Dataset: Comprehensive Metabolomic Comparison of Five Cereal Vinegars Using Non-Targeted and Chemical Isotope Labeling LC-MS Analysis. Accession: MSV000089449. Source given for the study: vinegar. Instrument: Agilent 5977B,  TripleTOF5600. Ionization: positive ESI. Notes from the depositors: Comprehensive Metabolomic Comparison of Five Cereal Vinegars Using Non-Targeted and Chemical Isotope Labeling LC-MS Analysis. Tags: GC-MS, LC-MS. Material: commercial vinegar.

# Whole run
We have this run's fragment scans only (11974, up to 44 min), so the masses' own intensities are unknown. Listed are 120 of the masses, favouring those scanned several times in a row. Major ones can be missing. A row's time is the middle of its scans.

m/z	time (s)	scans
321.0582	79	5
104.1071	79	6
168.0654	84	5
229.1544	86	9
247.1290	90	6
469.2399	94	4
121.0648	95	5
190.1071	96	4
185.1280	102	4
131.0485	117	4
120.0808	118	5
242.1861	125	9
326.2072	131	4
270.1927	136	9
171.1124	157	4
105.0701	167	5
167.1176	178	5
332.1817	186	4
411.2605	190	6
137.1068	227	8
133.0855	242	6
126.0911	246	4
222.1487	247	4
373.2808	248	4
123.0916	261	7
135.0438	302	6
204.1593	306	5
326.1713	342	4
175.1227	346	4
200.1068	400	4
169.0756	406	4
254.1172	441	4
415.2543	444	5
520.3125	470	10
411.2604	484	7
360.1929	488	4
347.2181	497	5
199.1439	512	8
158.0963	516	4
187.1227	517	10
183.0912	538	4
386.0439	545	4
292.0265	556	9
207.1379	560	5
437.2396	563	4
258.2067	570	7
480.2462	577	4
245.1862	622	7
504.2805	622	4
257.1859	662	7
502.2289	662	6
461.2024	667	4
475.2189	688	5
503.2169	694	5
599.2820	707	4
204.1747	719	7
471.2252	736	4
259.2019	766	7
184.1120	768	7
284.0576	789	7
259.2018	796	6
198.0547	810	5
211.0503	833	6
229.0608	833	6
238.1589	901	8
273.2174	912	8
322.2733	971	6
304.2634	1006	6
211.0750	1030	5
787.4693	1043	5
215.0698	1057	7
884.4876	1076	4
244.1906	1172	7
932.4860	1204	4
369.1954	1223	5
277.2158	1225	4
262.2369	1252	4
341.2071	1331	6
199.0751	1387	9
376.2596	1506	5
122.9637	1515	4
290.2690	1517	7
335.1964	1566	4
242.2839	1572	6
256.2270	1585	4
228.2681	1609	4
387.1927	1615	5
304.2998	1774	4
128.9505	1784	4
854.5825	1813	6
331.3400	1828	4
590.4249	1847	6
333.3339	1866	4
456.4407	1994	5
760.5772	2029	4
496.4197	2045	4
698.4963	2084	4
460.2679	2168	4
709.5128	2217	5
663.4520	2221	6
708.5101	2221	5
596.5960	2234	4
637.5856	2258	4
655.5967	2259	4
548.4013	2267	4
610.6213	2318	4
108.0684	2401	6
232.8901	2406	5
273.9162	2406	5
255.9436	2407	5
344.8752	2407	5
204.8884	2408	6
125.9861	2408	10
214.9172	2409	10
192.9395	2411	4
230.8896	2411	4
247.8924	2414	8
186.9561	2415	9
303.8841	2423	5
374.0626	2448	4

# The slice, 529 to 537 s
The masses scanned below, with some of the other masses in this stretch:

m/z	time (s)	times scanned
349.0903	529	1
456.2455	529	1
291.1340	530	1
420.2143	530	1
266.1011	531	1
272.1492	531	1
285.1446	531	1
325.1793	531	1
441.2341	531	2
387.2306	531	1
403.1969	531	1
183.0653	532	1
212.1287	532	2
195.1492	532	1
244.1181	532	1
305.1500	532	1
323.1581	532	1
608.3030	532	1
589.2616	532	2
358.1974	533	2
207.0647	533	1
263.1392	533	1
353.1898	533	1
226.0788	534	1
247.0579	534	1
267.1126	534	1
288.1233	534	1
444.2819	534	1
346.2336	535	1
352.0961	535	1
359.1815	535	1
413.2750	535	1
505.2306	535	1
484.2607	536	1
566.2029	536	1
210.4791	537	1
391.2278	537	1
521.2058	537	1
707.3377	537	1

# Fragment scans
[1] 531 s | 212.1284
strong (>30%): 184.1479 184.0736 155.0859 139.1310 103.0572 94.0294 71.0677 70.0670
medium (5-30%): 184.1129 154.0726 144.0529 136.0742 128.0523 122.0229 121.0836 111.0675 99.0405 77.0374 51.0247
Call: Small ions: 94.0294 C5H4NO+. Formula: undetermined. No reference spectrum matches.

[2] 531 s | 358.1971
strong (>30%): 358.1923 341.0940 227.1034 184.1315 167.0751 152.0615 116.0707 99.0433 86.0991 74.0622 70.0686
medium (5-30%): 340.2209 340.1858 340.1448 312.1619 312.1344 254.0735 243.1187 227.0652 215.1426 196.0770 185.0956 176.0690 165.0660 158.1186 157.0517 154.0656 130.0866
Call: C16H28N3O6+; most likely C16H27N3O6 as [M+H]+. No structure assigned.
Chance of each structure for C16H27N3O6 [M+H]+:
  Glu-Ile-Pro, CCC(C)C(NC(=O)C(N)CCC(=O)O)C(=O)N1CCCC1C(=O)O: 0.05
  Ile-Glu-Pro, CCC(C)C(N)C(=O)NC(CCC(=O)O)C(=O)N1CCCC1C(=O)O: 0.04
  Leu-Glu-Pro, CC(C)CC(N)C(=O)NC(CCC(=O)O)C(=O)N1CCCC1C(=O)O: 0.03
  none of these: 0.88
Peak assignments:
  m/z 340.1858 C16H26N3O5+
  m/z 227.1034 C10H15N2O4+
  m/z 227.0652 C9H11N2O5+
  m/z 215.1426 C15H19O+
  m/z 196.0770 C13H10NO+
  m/z 185.0956 C13H13O+
  m/z 165.0660 C8H9N2O2+
  m/z 158.1186 C8H16NO2+
  m/z 157.0517 C10H7NO+•
  m/z 154.0656 C11H8N+
  m/z 152.0615 C12H8+•
  m/z 130.0866 C6H12NO2+
  m/z 116.0707 C5H10NO2+
  m/z 99.0433 C5H7O2+

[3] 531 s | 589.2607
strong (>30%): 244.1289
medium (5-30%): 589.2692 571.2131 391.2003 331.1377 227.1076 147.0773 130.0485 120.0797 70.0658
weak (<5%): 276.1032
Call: Likely NC(=O)CCC(NC(=O)C1CCCN1C(=O)C(Cc1ccccc1)NC(=O)C(CO)NC(=O)C1CCC(=O)N1)C(=O)O or a close isomer (C27H36N6O9, [M+H]+).
Peak assignments:
  m/z 589.2692 C27H37N6O9+ (precursor)
  m/z 244.1289 C10H18N3O4+
  m/z 227.1076 C15H15O2+
  m/z 147.0773 C5H11N2O3+
  m/z 70.0658 C4H8N+

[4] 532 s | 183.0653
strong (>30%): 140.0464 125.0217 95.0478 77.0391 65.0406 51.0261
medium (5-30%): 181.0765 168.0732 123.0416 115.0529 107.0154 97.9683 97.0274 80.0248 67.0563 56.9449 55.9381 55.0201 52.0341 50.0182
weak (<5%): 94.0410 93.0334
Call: Putatively Syringaldehyde (C9H10O4, [M+H]+): COc1cc(C=O)cc(OC)c1O The spectrum does not separate it from Methyl vanillate (COC(=O)c1ccc(O)c(OC)c1). (Benzenoids / Phenols).
Peak assignments:
  m/z 140.0464 C7H8O3+•
  m/z 97.0274 C5H5O2+
  m/z 93.0334 C6H5O+
  m/z 80.0248 C5H4O+•
  m/z 77.0391 C6H5+

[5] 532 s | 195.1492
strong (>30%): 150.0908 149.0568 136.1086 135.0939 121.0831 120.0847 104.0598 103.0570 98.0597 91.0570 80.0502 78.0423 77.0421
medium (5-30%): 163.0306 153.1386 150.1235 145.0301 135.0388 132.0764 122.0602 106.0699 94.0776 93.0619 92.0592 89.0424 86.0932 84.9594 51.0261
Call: Ion formula probably C11H19N2O+. This spectrum alone may not be enough to confirm it. Much of the strong signal is not assigned to this ion.

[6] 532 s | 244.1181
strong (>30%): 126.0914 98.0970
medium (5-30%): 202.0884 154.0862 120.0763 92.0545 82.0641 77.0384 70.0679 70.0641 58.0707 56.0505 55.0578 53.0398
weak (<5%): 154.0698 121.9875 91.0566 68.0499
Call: C11H18NO5+; most likely C11H17NO5 as [M+H]+. No structure assigned. Likely class: Carboxylic acids and derivatives.
Chance of each structure for C11H17NO5 [M+H]+:
  CC(OC(=O)CN1CCCCCC1=O)C(=O)O (in silico): 0.07
  (2-oxoazepan-1-yl)methyl (E)-4,4-dihydroxybut-2-enoate, O=C(C=CC(O)O)OCN1CCCCCC1=O: 0.03
  none of these: 0.90
Peak assignments:
  m/z 154.0862 C8H12NO2+
  m/z 126.0914 C7H12NO+
  m/z 98.0970 C6H12N+
  m/z 82.0641 C5H8N+
  m/z 77.0384 C6H5+
  m/z 68.0499 C4H6N+
  m/z 56.0505 C3H6N+
  m/z 53.0398 C4H5+

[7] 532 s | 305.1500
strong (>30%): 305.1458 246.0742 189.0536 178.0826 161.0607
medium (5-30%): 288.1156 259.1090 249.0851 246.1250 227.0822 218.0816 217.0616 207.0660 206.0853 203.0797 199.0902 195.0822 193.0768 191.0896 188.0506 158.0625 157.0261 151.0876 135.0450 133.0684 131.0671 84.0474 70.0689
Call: Mass differences fit C2H6O to 259.1090. Formula: undetermined. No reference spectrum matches.

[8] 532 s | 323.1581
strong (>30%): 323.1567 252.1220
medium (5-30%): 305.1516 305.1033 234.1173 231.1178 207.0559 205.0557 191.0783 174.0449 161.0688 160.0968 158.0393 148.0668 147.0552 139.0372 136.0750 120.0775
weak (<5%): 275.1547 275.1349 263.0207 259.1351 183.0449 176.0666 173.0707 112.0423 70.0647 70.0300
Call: Mass differences fit CH4S to 275.1547. Small ions: 70.0647 C4H8N+, 70.0300 C3H4NO+. Formula: undetermined. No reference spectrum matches.

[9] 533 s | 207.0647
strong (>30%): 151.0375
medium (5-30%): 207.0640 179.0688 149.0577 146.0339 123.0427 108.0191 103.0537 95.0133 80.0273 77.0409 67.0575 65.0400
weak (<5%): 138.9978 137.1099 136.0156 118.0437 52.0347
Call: Ion formula probably C11H11O4+. This spectrum alone may not be enough to confirm it.

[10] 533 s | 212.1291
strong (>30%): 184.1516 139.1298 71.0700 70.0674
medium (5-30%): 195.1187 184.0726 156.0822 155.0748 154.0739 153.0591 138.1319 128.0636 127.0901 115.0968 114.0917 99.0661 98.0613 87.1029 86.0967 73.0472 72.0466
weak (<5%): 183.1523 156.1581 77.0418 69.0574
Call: Small ions: 98.0613 C5H8NO+, 86.0967 C5H12N+. Formula: undetermined. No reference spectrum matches.

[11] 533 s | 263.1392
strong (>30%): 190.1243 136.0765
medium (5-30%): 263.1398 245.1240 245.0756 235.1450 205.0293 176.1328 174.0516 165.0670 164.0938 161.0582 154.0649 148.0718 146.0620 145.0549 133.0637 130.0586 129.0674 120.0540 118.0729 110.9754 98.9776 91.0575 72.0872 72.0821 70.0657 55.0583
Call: C14H19N2O3+; most likely C14H18N2O3 as [M+H]+. No structure assigned. Likely class: Carboxylic acids and derivatives.
Peak assignments:
  m/z 263.1398 C14H19N2O3+ (precursor)
  m/z 235.1450 C13H19N2O2+
  m/z 190.1243 C12H16NO+
  m/z 165.0670 C8H9N2O2+
  m/z 154.0649 C11H8N+
  m/z 136.0765 C8H10NO+
  m/z 70.0657 C4H8N+

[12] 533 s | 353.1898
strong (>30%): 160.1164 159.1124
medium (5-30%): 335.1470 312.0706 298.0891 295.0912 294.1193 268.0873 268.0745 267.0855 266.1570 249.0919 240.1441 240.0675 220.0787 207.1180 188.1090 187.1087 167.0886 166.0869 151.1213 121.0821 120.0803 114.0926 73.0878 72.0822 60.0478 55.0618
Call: The ion is C17H26N3O5+. The selected precursor is its M+1 isotope peak.

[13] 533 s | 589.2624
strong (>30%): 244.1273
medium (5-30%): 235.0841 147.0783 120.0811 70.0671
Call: Likely NC(=O)CCC(NC(=O)C1CCCN1C(=O)C(Cc1ccccc1)NC(=O)C(CO)NC(=O)C1CCC(=O)N1)C(=O)O or a close isomer (C27H36N6O9, [M+H]+).
Peak assignments:
  m/z 244.1273 C5H18N5O6+
  m/z 147.0783 C8H9N3+•
  m/z 120.0811 C8H10N+

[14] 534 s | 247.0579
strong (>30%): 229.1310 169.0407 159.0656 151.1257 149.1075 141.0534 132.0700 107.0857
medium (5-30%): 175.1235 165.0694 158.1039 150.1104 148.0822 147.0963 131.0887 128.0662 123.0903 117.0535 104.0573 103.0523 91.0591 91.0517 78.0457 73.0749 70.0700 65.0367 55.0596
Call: Small ions: 107.0857 C8H11+. Formula: undetermined. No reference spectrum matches.

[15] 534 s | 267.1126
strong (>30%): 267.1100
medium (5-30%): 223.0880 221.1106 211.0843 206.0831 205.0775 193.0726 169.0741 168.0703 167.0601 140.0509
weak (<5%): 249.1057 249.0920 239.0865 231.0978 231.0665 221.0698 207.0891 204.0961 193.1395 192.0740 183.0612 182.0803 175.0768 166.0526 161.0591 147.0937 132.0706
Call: Formula candidates: C16H15N2O2+, score 0.88. The first would be C16H14N2O2 as [M+H]+. Under C16H15N2O2+: fragments: 223.0880 C14H11N2O+, 221.0698 C14H9N2O+, 205.0775 C14H9N2+, 175.0768 C11H11O2+, 167.0601 C11H7N2+, 161.0591 C10H9O2+. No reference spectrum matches.

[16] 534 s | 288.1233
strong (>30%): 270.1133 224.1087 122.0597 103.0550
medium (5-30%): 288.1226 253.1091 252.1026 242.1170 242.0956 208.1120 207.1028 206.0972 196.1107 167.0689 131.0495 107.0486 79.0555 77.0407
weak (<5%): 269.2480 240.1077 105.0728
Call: C16H18NO4+; most likely C16H17NO4 as [M+H]+. No structure assigned.
Peak assignments:
  m/z 288.1226 C16H18NO4+ (precursor)
  m/z 270.1133 C16H16NO3+
  m/z 252.1026 C16H14NO2+
  m/z 242.1170 C15H16NO2+
  m/z 224.1087 C15H14NO+
  m/z 208.1120 C15H14N+
  m/z 207.1028 C12H15O3+
  m/z 206.0972 C15H12N+
  m/z 131.0495 C9H7O+
  m/z 122.0597 C7H8NO+
  m/z 107.0486 C7H7O+
  m/z 103.0550 C8H7+

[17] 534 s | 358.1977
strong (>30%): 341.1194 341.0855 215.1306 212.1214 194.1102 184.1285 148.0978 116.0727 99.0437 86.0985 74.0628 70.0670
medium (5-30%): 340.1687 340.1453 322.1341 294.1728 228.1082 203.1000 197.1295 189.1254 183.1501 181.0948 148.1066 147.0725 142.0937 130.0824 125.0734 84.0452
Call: Ion formula probably C16H28N3O6+. This scan alone may not settle the call.

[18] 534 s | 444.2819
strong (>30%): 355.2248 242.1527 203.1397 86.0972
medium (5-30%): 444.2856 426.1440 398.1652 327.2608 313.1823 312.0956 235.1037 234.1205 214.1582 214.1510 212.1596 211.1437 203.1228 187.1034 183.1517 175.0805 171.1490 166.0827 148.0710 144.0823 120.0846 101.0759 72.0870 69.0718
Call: Ion formula probably C20H38N5O6+.
Chance of each structure for C20H37N5O6 [M+H]+:
  CCC(C)C(NC(=O)CNC(=O)C(C)N)C(=O)NC(CC(C)C)C(=O)NC(C)C(=O)O: 0.13
  none of these: 0.87
Peak assignments:
  m/z 444.2856 C20H38N5O6+ (precursor)
  m/z 355.2248 C18H31N2O5+
  m/z 235.1037 C7H15N4O5+
  m/z 234.1205 C7H16N5O4+
  m/z 214.1582 C15H20N+
  m/z 211.1437 C11H19N2O2+
  m/z 203.1397 C9H19N2O3+
  m/z 171.1490 C9H19N2O+
  m/z 166.0827 C4H12N3O4+
  m/z 148.0710 C4H10N3O3+
  m/z 86.0972 C5H12N+

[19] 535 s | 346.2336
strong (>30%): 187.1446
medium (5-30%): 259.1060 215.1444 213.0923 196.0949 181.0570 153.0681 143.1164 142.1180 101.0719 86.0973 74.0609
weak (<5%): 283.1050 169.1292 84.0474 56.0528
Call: Small ions: 101.0719 C4H9N2O+, 86.0973 C5H12N+, 74.0609 C3H8NO+. Formula: undetermined. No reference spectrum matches.

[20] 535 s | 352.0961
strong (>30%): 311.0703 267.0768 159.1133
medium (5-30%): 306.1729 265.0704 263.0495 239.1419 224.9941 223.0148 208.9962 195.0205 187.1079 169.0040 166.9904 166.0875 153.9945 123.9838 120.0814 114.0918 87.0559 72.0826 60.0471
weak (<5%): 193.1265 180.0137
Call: Probably not a sample metabolite as such: iron adduct ion, FeC16H24O5+.

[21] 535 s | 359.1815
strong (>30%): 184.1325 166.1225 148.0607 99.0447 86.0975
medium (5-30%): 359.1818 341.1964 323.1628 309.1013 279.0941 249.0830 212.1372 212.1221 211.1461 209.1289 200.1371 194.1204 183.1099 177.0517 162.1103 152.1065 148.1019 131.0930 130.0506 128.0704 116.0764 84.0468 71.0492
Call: Small ions: 130.0506 C5H8NO3+, 99.0447 C5H7O2+, 86.0975 C5H12N+. Formula: undetermined. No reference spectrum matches.

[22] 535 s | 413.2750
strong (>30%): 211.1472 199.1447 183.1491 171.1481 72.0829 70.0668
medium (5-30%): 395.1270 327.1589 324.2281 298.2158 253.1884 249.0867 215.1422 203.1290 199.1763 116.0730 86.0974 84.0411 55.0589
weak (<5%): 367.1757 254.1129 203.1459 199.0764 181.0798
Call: C20H37N4O5+; most likely C20H36N4O5 as [M+H]+. No structure assigned.
Peak assignments:
  m/z 324.2281 C17H30N3O3+
  m/z 254.1129 C11H16N3O4+
  m/z 253.1884 C9H25N4O4+
  m/z 211.1472 C16H19+
  m/z 199.1447 C10H19N2O2+
  m/z 199.0764 C13H11O2+
  m/z 183.1491 C10H19N2O+
  m/z 86.0974 C5H12N+

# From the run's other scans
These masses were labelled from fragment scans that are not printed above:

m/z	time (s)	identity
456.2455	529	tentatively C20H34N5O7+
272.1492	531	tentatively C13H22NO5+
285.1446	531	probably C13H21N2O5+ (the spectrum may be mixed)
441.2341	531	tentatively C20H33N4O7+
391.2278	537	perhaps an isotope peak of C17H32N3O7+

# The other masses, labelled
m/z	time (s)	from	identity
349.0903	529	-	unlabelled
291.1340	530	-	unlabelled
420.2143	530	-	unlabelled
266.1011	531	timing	probably [M+Na]+ of the molecule that gives 244.1181 (C11H17NO5)
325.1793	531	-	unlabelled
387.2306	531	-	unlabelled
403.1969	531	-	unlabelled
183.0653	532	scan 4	putatively Syringaldehyde or an isomer, C9H10O4 [M+H]+
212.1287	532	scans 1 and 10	unlabelled
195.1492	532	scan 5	tentatively C11H19N2O+ (the spectrum may be mixed)
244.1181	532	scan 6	probably C11H17NO5 [M+H]+
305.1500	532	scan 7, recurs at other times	unlabelled (perhaps background, or a peak's tail)
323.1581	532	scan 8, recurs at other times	unlabelled (perhaps background, or a peak's tail)
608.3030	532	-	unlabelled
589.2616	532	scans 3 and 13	likely NC(=O)CCC(NC(=O)C1CCCN1C(=O)C(Cc1ccccc1)NC(=O)C(CO)NC(=O)C1CCC(=O)N1)C(=O)O or an isomer, C27H36N6O9 [M+H]+
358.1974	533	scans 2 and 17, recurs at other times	probably C16H27N3O6 [M+H]+ (perhaps background, or a peak's tail)
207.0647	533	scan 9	tentatively C11H11O4+
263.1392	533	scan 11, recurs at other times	probably C14H18N2O3 [M+H]+ (perhaps background, or a peak's tail)
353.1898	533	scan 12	perhaps an isotope peak of C17H26N3O5+
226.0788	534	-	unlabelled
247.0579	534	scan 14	unlabelled
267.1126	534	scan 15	unlabelled
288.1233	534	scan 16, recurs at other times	probably C16H17NO4 [M+H]+ (perhaps background, or a peak's tail)
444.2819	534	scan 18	tentatively C20H38N5O6+
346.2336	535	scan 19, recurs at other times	unlabelled (perhaps background, or a peak's tail)
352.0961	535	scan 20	probably an iron adduct ion
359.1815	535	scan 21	unlabelled
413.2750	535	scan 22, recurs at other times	probably C20H36N4O5 [M+H]+ (perhaps background, or a peak's tail)
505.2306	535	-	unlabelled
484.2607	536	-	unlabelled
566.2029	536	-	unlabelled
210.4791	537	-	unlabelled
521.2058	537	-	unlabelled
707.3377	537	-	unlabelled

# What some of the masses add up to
- At 532 s, 2 masses probably come from one molecule, C11H17NO5: 244.1181 [M+H]+ and 266.1011 [M+Na]+.